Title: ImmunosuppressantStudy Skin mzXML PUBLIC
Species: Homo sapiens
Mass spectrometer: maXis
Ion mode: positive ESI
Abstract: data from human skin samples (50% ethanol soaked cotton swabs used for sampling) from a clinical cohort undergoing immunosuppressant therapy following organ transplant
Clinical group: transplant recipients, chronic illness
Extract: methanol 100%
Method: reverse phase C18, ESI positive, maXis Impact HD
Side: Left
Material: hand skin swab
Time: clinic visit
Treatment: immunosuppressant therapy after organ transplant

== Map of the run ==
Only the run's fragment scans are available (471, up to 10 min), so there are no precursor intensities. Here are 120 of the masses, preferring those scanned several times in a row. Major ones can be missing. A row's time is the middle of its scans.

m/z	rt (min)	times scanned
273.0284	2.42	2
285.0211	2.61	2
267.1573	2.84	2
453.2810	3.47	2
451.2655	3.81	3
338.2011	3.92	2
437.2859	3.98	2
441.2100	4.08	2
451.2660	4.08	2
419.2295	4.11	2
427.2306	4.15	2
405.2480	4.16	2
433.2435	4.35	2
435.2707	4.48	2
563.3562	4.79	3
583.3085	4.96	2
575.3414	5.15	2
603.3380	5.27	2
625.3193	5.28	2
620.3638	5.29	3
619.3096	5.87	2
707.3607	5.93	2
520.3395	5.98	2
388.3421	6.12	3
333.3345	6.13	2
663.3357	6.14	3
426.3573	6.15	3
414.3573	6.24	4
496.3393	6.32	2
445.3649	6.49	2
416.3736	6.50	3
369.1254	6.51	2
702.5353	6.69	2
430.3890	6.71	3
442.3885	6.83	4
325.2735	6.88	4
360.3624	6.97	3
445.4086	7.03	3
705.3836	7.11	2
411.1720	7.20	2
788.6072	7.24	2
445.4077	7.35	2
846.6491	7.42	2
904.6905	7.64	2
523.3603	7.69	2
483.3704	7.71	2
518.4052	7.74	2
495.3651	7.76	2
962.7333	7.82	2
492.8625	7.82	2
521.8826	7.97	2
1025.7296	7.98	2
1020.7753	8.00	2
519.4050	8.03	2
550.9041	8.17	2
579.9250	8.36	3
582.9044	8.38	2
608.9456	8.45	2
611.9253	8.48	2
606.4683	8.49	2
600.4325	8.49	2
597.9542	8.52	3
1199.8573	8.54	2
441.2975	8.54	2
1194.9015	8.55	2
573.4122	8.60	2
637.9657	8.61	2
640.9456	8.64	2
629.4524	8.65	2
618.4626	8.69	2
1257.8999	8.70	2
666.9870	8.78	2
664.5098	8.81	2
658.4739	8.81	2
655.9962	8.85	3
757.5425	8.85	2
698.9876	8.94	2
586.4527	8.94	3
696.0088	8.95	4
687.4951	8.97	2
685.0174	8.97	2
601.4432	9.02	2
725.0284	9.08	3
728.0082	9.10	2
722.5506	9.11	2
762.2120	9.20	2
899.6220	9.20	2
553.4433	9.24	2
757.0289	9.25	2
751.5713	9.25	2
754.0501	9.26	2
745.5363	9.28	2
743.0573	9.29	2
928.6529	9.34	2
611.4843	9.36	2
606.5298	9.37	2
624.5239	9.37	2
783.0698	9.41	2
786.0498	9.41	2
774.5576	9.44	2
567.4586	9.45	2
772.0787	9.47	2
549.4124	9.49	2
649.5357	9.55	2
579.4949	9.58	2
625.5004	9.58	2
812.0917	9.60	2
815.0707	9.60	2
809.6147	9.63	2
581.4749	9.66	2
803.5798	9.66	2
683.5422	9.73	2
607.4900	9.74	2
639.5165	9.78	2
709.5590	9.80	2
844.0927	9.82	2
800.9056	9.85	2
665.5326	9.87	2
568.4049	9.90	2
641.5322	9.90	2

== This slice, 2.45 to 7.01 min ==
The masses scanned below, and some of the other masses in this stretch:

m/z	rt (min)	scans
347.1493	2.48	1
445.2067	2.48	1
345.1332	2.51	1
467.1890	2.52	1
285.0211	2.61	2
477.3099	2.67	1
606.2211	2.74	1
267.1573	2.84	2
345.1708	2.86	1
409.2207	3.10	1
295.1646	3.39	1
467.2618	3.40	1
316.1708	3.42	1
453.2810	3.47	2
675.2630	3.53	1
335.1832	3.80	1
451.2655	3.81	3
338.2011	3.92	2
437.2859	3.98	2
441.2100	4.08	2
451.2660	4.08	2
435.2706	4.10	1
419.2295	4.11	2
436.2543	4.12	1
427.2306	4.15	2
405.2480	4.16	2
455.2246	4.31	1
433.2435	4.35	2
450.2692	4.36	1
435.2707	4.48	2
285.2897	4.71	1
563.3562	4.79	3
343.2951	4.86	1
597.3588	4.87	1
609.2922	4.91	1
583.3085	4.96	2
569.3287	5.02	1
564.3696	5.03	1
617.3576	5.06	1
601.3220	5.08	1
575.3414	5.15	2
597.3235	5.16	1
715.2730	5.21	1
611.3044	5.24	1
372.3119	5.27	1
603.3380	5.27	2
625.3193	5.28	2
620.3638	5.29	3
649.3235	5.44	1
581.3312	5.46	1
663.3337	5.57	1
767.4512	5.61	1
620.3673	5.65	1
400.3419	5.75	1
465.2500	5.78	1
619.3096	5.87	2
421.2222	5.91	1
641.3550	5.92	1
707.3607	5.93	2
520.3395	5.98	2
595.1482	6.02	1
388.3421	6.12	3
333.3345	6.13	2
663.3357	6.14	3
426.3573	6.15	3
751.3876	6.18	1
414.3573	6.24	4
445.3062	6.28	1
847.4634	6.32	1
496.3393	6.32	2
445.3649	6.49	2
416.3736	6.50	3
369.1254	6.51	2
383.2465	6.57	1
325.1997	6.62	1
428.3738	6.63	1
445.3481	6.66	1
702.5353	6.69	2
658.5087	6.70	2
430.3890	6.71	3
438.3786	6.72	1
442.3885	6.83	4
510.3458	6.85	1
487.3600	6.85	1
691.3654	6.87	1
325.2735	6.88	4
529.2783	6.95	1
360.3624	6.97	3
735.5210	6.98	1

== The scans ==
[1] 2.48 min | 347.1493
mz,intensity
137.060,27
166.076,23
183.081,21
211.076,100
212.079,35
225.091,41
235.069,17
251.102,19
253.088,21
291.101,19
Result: Ion C19H23O6+, likely [M+H]+ of C19H22O6; structure open.
Peak formulas, by exact mass:
137.060 = C8H9O2+
183.081 = C13H11O+ (C6H12O5 lost)
211.076 = C14H11O2+ (C5H12O4 lost)
225.091 = C15H13O2+ (C4H10O4 lost)

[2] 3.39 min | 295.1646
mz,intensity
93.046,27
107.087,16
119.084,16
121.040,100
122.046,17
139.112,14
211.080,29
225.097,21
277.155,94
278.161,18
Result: Ion C15H23N2O4+, likely [M+H]+ of C15H22N2O4; structure open. This scan alone may not settle the call.
Peak formulas, by exact mass:
121.040 = C6H5N2O+ (C9H18O3 lost)
139.112 = C9H15O+ (C6H8N2O3 lost)
277.155 = C15H21N2O3+ (H2O lost)

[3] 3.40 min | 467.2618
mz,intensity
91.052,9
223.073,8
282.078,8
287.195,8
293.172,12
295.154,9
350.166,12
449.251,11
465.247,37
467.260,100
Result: Best ion formula, uncertain: C23H40NaO8+. This spectrum alone may not be enough to confirm it.

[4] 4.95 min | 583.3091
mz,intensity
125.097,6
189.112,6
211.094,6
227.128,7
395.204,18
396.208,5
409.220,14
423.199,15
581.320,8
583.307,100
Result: Best ion formula, uncertain: C28H48NaO11+.
Peak formulas, by exact mass:
125.097 = C8H13O+
189.112 = C9H17O4+
211.094 = C9H16NaO4+
227.128 = C12H19O4+
423.199 = C20H32NaO8+ (C8H16O3 lost)
583.307 = precursor

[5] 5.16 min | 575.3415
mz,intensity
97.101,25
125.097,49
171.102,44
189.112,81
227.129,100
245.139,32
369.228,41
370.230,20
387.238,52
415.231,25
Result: Best ion formula, uncertain: C29H51O11+.
Peak formulas, by exact mass:
97.101 = C7H13+
125.097 = C8H13O+
171.102 = C9H15O3+
189.112 = C9H17O4+
227.129 = C12H19O4+
245.139 = C12H21O5+
369.228 = C20H33O6+
387.238 = C20H35O7+ (C9H16O4 lost)
415.231 = C21H35O8+ (C8H16O3 lost)

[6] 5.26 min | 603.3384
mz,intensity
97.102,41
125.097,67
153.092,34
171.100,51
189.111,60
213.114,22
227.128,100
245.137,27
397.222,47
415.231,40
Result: Best ion formula, uncertain: C30H51O12+.
Peak formulas, by exact mass:
97.102 = C7H13+
125.097 = C8H13O+
153.092 = C9H13O2+
227.128 = C12H19O4+
245.137 = C12H21O5+
397.222 = C21H33O7+
415.231 = C21H35O8+ (C9H16O4 lost)

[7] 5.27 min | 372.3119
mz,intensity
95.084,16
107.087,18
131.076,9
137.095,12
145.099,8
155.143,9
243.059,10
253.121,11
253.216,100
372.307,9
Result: Best ion formula, uncertain: C21H42NO4+.
Peak formulas, by exact mass:
155.143 = C10H19O+
253.216 = C16H29O2+ (C5H13NO2 lost)
372.307 = precursor

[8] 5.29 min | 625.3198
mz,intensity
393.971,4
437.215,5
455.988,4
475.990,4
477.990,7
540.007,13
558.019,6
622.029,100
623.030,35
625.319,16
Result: Composition C30H50NaO12+; not identified further. This ion alone may not settle the call. Some main peaks are unassigned, so the spectrum may be mixed.

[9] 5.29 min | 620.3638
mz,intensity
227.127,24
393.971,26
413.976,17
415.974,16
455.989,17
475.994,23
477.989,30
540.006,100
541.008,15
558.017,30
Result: Composition C30H54NO12+; not identified further. This scan alone may not settle the call. Some main peaks are unassigned, so the spectrum may be mixed.

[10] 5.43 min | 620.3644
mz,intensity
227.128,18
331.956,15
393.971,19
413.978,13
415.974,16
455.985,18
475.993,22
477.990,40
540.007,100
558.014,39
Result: Composition C30H54NO12+; not identified further. This scan alone may not settle the call. Some main peaks are unassigned, so the spectrum may be mixed.

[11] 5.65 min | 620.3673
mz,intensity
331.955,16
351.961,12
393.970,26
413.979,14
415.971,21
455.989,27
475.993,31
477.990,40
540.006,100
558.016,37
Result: Composition C30H54NO12+; not identified further. This scan alone may not settle the call. Some main peaks are unassigned, so the spectrum may be mixed.

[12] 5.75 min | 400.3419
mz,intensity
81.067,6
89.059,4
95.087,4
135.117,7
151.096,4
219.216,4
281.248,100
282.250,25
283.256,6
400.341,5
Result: Composition C23H46NO4+; not identified further. This scan alone may not settle the call.
Peak formulas, by exact mass:
135.117 = C10H15+
281.248 = C18H33O2+ (C5H13NO2 lost)
400.341 = precursor

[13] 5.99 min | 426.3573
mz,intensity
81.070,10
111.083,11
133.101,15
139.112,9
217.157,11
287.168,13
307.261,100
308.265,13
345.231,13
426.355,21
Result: Best ion formula, uncertain: C25H48NO4+.

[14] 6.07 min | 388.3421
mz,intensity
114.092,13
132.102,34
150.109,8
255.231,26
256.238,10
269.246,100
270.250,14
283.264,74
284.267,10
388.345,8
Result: Ion C22H46NO4+, likely [M+H]+ of C22H45NO4; structure open.
Chance of each structure for C22H45NO4 [M+H]+:
43% 2-[bis(2-hydroxyethyl)amino]ethyl hexadecanoate, CCCCCCCCCCCCCCCC(=O)OCCN(CCO)CCO
57% something else
Peak formulas, by exact mass:
114.092 = C6H12NO+
132.102 = C6H14NO2+
255.231 = C16H31O2+ (C6H15NO2 lost)
269.246 = C17H33O2+ (C5H13NO2 lost)
283.264 = C18H35O2+ (C4H11NO2 lost)
388.345 = precursor

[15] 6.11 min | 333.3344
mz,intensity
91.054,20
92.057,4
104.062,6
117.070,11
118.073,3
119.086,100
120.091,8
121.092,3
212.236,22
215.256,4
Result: Fragments with one fitting formula: 119.086 C9H11+, 117.070 C9H9+, 91.054 C7H7+. Commonly read as 91.054 (benzyl or tropylium), though other structures fit.

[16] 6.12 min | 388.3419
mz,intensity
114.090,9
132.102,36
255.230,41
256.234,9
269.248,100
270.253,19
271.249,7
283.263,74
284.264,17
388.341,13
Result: Best ion formula, uncertain: C22H46NO4+. This scan alone may not settle the call.
Peak formulas, by exact mass:
114.090 = C6H12NO+
132.102 = C6H14NO2+
269.248 = C17H33O2+ (C5H13NO2 lost)
283.263 = C18H35O2+ (C4H11NO2 lost)
388.341 = precursor

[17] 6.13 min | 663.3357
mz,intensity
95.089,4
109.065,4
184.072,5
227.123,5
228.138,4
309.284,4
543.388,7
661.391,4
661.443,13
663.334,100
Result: No confident match or formula.

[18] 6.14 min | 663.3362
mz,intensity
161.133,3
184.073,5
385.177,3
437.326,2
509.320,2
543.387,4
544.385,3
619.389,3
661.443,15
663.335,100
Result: Fragments with one fitting formula: 161.133 C12H17+.

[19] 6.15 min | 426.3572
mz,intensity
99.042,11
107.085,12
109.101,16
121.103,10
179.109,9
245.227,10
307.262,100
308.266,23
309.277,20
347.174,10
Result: Best ion formula, uncertain: C25H48NO4+. This scan alone may not settle the call.
Peak formulas, by exact mass:
107.085 = C8H11+
109.101 = C8H13+
307.262 = C20H35O2+ (C5H13NO2 lost)
309.277 = C20H37O2+ (C5H11NO2 lost)

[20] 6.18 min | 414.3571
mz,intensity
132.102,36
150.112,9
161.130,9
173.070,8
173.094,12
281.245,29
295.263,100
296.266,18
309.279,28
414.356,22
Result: Best ion formula, uncertain: C24H48NO4+.
Peak formulas, by exact mass:
132.102 = C6H14NO2+
150.112 = C6H16NO3+
295.263 = C19H35O2+ (C5H13NO2 lost)
309.279 = C20H37O2+ (C4H11NO2 lost)
414.356 = precursor

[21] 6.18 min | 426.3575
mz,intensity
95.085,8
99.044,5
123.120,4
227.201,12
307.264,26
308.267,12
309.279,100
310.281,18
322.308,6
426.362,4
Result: Best ion formula, uncertain: C25H48NO4+.
Peak formulas, by exact mass:
95.085 = C7H11+
99.044 = C5H7O2+
227.201 = C14H27O2+ (C11H21NO2 lost)
307.264 = C20H35O2+ (C5H13NO2 lost)
309.279 = C20H37O2+ (C5H11NO2 lost)
426.362 = precursor

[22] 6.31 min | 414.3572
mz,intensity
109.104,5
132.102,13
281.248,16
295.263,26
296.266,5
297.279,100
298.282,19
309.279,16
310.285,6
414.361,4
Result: Best ion formula, uncertain: C24H48NO4+. This scan alone may not settle the call.
Peak formulas, by exact mass:
132.102 = C6H14NO2+
281.248 = C18H33O2+ (C6H15NO2 lost)
295.263 = C19H35O2+ (C5H13NO2 lost)
297.279 = C19H37O2+ (C5H11NO2 lost)
309.279 = C20H37O2+ (C4H11NO2 lost)
414.361 = precursor

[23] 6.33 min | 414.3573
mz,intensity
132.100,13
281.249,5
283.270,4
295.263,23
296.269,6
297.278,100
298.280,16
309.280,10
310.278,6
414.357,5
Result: Best ion formula, uncertain: C24H48NO4+. This scan alone may not settle the call.
Peak formulas, by exact mass:
281.249 = C18H33O2+ (C6H15NO2 lost)
295.263 = C19H35O2+ (C5H13NO2 lost)
297.278 = C19H37O2+ (C5H11NO2 lost)
309.280 = C20H37O2+ (C4H11NO2 lost)
414.357 = precursor

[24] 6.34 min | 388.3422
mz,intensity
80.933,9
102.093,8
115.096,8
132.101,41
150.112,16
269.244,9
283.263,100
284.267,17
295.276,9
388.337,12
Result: Ion C22H46NO4+, likely [M+H]+ of C22H45NO4; structure open.
Chance of each structure for C22H45NO4 [M+H]+:
10% 2-[2-(2-aminoethoxy)ethoxy]ethyl hexadecanoate, CCCCCCCCCCCCCCCC(=O)OCCOCCOCCN
9% 2-[bis(2-hydroxyethyl)amino]ethyl hexadecanoate, CCCCCCCCCCCCCCCC(=O)OCCN(CCO)CCO
81% something else
Peak formulas, by exact mass:
132.101 = C6H14NO2+
150.112 = C6H16NO3+
283.263 = C18H35O2+ (C4H11NO2 lost)

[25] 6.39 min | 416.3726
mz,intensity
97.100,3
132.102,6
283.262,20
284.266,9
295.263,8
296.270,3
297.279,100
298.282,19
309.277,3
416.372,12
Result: Best ion formula, uncertain: C24H50NO4+. This scan alone may not settle the call.
Peak formulas, by exact mass:
132.102 = C6H14NO2+
283.262 = C18H35O2+ (C6H15NO2 lost)
297.279 = C19H37O2+ (C5H13NO2 lost)
416.372 = precursor

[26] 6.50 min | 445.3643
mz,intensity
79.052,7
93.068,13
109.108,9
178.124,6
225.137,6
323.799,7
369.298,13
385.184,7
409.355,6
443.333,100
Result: Best ion formula, uncertain: C29H49O3+. This scan alone may not settle the call. Some main peaks are unassigned, so the spectrum may be mixed.

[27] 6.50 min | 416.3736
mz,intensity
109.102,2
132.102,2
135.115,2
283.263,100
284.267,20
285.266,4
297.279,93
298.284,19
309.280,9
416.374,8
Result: Best ion formula, uncertain: C24H50NO4+.
Peak formulas, by exact mass:
283.263 = C18H35O2+ (C6H15NO2 lost)
297.279 = C19H37O2+ (C5H13NO2 lost)
416.374 = precursor

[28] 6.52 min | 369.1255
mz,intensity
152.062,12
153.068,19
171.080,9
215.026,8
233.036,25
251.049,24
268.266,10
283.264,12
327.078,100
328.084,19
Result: Composition C21H22O4P+; not identified further. This scan alone may not settle the call.
Peak formulas, by exact mass:
152.062 = C12H8+•
153.068 = C5H14O3P+
171.080 = C12H11O+ (C9H11O3P lost)
233.036 = C12H10O3P+ (C9H12O lost)
327.078 = C18H16O4P+ (C3H6 lost)

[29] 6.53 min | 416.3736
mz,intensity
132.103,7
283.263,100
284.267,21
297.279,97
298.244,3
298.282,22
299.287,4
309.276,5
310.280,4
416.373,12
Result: Best ion formula, uncertain: C24H50NO4+. This scan alone may not settle the call.
Peak formulas, by exact mass:
132.103 = C6H14NO2+
283.263 = C18H35O2+ (C6H15NO2 lost)
297.279 = C19H37O2+ (C5H13NO2 lost)
416.373 = precursor

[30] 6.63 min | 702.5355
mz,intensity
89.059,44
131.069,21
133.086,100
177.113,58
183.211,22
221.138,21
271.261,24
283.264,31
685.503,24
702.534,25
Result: Ion C35H76NO12+, likely [M+NH4]+ of C35H72O12; structure open.
Chance of each structure for C35H72O12 [M+NH4]+:
26% CCCCCCCCCCCCCOCCOCCOCCOCCOCCOCCOCCOCCOCCOCCOCCO
5% CC(C)CCCCCCCCCCOCCOCCOCCOCCOCCOCCOCCOCCOCCOCCOCCO
69% something else
Peak formulas, by exact mass:
89.059 = C4H9O2+
133.086 = C6H13O3+
177.113 = C8H17O4+
183.211 = C13H27+
221.138 = C10H21O5+
283.264 = C18H35O2+
702.534 = precursor

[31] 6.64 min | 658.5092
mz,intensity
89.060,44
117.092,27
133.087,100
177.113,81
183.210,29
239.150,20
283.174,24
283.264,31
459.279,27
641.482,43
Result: Ion C33H72NO11+, likely [M+NH4]+ of C33H68O11; structure open. Class: Organooxygen compounds.
Chance of each structure for C33H68O11 [M+NH4]+:
32% C13-Alcohol-10-ethoxylate, CCCCCCCCCCCCCOCCOCCOCCOCCOCCOCCOCCOCCOCCOCCO
68% something else
Peak formulas, by exact mass:
89.060 = C4H9O2+
133.087 = C6H13O3+
177.113 = C8H17O4+
183.210 = C13H27+
239.150 = C10H23O6+
283.174 = C12H27O7+
283.264 = C18H35O2+
459.279 = C20H43O11+ (C13H29N lost)
641.482 = C33H69O11+ (NH3 lost)

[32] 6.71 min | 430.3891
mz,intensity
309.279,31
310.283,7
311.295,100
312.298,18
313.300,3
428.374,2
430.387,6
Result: [M]+ of C25H52NO4; a weak lead is bis(2-hydroxyethyl)-methyl-(2-octadecanoyloxyethyl)azanium, CCCCCCCCCCCCCCCCCC(=O)OCC[N+](C)(CCO)CCO or something close to it. This scan alone may not settle the call.
Peak formulas, by exact mass:
311.295 = C20H39O2+ (C5H13NO2 lost)
430.387 = precursor

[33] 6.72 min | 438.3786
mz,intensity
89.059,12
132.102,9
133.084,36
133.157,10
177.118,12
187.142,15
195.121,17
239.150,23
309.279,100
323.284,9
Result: Best ion formula, uncertain: C23H52NO6+. This scan alone may not settle the call.
Chance of each structure for C23H48O6 [M+NH4]+:
25% 2-[2-[2-[2-(2-tridecoxyethoxy)ethoxy]ethoxy]ethoxy]ethanol, CCCCCCCCCCCCCOCCOCCOCCOCCOCCO
75% something else
Peak formulas, by exact mass:
239.150 = C10H23O6+ (C13H29N lost)
309.279 = C20H37O2+

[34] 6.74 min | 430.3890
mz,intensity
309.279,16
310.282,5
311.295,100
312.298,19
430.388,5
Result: [M]+ of C25H52NO4; a weak lead is bis(2-hydroxyethyl)-methyl-(2-octadecanoyloxyethyl)azanium, CCCCCCCCCCCCCCCCCC(=O)OCC[N+](C)(CCO)CCO or something close to it. This scan alone may not settle the call.
Peak formulas, by exact mass:
311.295 = C20H39O2+ (C5H13NO2 lost)
430.388 = precursor

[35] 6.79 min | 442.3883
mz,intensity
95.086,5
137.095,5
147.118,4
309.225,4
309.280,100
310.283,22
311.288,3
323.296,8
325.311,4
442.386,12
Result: Best ion formula, uncertain: C26H52NO4+. This scan alone may not settle the call.
Chance of each structure for C26H48O4 [M+NH4]+:
8% 2-[(2S,6S)-2,6-dihydroxyhenicosyl]-2,3-dihydropyran-6-one, CCCCCCCCCCCCCCCC(O)CCCC(O)CC1CC=CC(=O)O1
4% 2-[(4R,6S)-4,6-dihydroxyhenicosyl]-2,3-dihydropyran-6-one, CCCCCCCCCCCCCCCC(O)CC(O)CCCC1CC=CC(=O)O1
3% 9-acetyloxytetracos-13-enoic acid, CCCCCCCCCCC=CCCCC(CCCCCCCC(=O)O)OC(C)=O
85% something else
Peak formulas, by exact mass:
95.086 = C7H11+
309.280 = C20H37O2+ (C6H15NO2 lost)
323.296 = C21H39O2+ (C5H13NO2 lost)
442.386 = precursor

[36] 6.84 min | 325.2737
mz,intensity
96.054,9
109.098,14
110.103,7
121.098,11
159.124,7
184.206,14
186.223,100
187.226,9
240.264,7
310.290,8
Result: Unknown.

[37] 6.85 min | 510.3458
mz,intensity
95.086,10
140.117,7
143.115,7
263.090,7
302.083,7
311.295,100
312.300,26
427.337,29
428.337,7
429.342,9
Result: Fragments with one fitting formula: 95.086 C7H11+.

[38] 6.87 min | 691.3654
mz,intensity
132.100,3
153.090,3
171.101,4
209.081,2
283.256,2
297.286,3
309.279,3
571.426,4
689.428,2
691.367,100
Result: Best ion formula, uncertain: C35H56NaO12+. This scan alone may not settle the call.

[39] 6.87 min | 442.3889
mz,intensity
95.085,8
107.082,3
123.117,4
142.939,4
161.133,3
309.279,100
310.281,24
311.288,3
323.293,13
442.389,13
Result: Best ion formula, uncertain: C26H52NO4+. This scan alone may not settle the call.
Peak formulas, by exact mass:
95.085 = C7H11+
309.279 = C20H37O2+ (C6H15NO2 lost)
323.293 = C21H39O2+ (C5H13NO2 lost)
442.389 = precursor

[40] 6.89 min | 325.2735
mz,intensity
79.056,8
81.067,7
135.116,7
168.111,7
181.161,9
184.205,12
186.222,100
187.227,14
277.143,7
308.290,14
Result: Fragments with one fitting formula: 135.116 C10H15+.

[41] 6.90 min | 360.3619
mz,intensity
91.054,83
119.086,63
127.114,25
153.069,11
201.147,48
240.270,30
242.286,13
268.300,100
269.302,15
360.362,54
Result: Composition C25H46N+; not identified further.
Peak formulas, by exact mass:
91.054 = C7H7+
119.086 = C9H11+
242.286 = C16H36N+ (C9H10 lost)
268.300 = C18H38N+ (C7H8 lost)
360.362 = precursor

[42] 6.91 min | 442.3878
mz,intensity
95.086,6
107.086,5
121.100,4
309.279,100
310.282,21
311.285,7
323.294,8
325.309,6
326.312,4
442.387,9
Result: Best ion formula, uncertain: C26H52NO4+. This scan alone may not settle the call.
Chance of each structure for C26H48O4 [M+NH4]+:
9% 2-[(2S,6S)-2,6-dihydroxyhenicosyl]-2,3-dihydropyran-6-one, CCCCCCCCCCCCCCCC(O)CCCC(O)CC1CC=CC(=O)O1
5% 2-[(4R,6S)-4,6-dihydroxyhenicosyl]-2,3-dihydropyran-6-one, CCCCCCCCCCCCCCCC(O)CC(O)CCCC1CC=CC(=O)O1
4% 9-acetyloxytetracos-13-enoic acid, CCCCCCCCCCC=CCCCC(CCCCCCCC(=O)O)OC(C)=O
82% something else
Peak formulas, by exact mass:
95.086 = C7H11+
107.086 = C8H11+
309.279 = C20H37O2+ (C6H15NO2 lost)
323.294 = C21H39O2+ (C5H13NO2 lost)
325.309 = C21H41O2+ (C5H11NO2 lost)
442.387 = precursor

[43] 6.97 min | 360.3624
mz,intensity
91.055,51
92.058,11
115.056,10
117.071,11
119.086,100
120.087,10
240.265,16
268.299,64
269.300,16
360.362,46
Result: Composition C25H46N+; not identified further. Class: Benzene and substituted derivatives. This scan alone may not settle the call.
Peak formulas, by exact mass:
91.055 = C7H7+
119.086 = C9H11+
268.299 = C18H38N+ (C7H8 lost)
360.362 = precursor

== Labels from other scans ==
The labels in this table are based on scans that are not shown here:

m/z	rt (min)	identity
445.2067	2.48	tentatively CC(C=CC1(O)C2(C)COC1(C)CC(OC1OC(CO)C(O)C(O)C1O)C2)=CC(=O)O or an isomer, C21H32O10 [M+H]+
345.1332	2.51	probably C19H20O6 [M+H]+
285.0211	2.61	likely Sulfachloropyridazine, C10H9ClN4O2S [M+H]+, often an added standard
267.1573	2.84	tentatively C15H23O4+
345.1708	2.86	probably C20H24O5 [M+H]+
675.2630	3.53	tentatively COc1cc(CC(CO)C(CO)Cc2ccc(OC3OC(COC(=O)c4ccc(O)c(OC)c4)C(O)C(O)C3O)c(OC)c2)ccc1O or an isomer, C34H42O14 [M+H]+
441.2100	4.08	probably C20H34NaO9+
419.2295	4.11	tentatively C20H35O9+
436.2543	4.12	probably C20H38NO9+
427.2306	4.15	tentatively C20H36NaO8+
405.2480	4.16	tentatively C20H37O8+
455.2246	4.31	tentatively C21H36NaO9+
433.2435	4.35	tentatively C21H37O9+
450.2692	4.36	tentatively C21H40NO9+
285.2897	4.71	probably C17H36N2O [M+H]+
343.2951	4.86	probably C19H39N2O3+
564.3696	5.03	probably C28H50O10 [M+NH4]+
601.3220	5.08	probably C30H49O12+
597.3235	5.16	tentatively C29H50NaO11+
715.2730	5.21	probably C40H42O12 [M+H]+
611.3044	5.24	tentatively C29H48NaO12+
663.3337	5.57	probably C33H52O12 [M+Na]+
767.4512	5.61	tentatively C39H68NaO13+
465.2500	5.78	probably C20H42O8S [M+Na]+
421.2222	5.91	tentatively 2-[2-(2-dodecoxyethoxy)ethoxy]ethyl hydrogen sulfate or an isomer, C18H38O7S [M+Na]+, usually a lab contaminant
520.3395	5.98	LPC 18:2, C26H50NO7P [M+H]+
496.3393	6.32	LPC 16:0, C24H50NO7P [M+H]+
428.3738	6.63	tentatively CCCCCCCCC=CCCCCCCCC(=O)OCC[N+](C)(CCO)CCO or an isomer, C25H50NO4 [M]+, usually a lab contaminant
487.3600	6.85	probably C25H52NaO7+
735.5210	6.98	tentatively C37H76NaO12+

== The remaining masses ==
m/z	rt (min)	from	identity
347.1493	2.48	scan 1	probably C19H22O6 [M+H]+
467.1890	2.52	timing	probably [M+Na]+ of the molecule that gives 445.2067 (C21H32O10)
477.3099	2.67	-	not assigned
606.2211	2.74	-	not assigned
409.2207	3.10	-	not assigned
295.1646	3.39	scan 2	probably C15H22N2O4 [M+H]+
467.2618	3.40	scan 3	tentatively C23H40NaO8+
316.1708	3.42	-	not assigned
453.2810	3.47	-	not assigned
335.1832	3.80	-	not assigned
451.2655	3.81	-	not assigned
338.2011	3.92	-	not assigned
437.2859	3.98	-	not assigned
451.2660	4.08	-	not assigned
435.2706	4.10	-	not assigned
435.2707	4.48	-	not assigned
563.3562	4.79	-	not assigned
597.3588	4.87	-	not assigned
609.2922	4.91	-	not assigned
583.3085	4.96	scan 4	tentatively C28H48NaO11+
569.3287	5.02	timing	probably [M+Na]+ of the molecule that gives 564.3696 (C28H50O10)
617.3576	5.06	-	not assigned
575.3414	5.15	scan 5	tentatively C29H51O11+
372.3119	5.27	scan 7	tentatively C21H42NO4+
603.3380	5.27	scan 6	tentatively C30H51O12+
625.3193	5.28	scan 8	probably C30H50NaO12+ (the spectrum may be mixed)
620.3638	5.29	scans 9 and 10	probably C30H54NO12+ (the spectrum may be mixed)
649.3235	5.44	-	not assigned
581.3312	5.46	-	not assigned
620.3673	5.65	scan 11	probably C30H54NO12+ (the spectrum may be mixed)
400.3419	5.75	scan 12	probably C23H46NO4+
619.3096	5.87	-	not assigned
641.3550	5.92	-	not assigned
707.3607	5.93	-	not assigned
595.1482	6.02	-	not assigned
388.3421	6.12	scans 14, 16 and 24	probably C22H45NO4 [M+H]+
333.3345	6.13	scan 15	not assigned
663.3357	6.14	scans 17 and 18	not assigned
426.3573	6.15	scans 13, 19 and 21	tentatively C25H48NO4+
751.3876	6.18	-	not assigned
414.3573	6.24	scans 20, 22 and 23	tentatively C24H48NO4+
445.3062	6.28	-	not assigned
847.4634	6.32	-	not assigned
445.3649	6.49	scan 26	tentatively C29H49O3+ (the spectrum may be mixed)
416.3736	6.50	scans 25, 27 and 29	tentatively C24H50NO4+
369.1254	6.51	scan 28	probably C21H22O4P+
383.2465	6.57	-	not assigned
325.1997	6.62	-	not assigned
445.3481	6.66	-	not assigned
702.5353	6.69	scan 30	probably C35H72O12 [M+NH4]+
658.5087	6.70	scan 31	probably C33H68O11 [M+NH4]+
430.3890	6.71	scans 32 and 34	tentatively bis(2-hydroxyethyl)-methyl-(2-octadecanoyloxyethyl)azanium or an isomer, C25H52NO4 [M]+, usually a lab contaminant
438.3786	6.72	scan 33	tentatively C23H52NO6+
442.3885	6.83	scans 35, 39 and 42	tentatively C26H52NO4+
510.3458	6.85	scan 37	not assigned
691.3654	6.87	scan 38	tentatively C35H56NaO12+
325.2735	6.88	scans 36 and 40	not assigned
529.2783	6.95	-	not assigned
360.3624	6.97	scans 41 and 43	C25H46N+

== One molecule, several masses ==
- At 2.48 min, 2 masses probably come from one molecule, tentatively CC(C=CC1(O)C2(C)COC1(C)CC(OC1OC(CO)C(O)C(O)C1O)C2)=CC(=O)O or an isomer (C21H32O10): 445.2067 [M+H]+ and 467.1890 [M+Na]+.
- At 5.03 min, 2 masses probably come from one molecule, C28H50O10: 564.3696 [M+NH4]+ and 569.3287 [M+Na]+.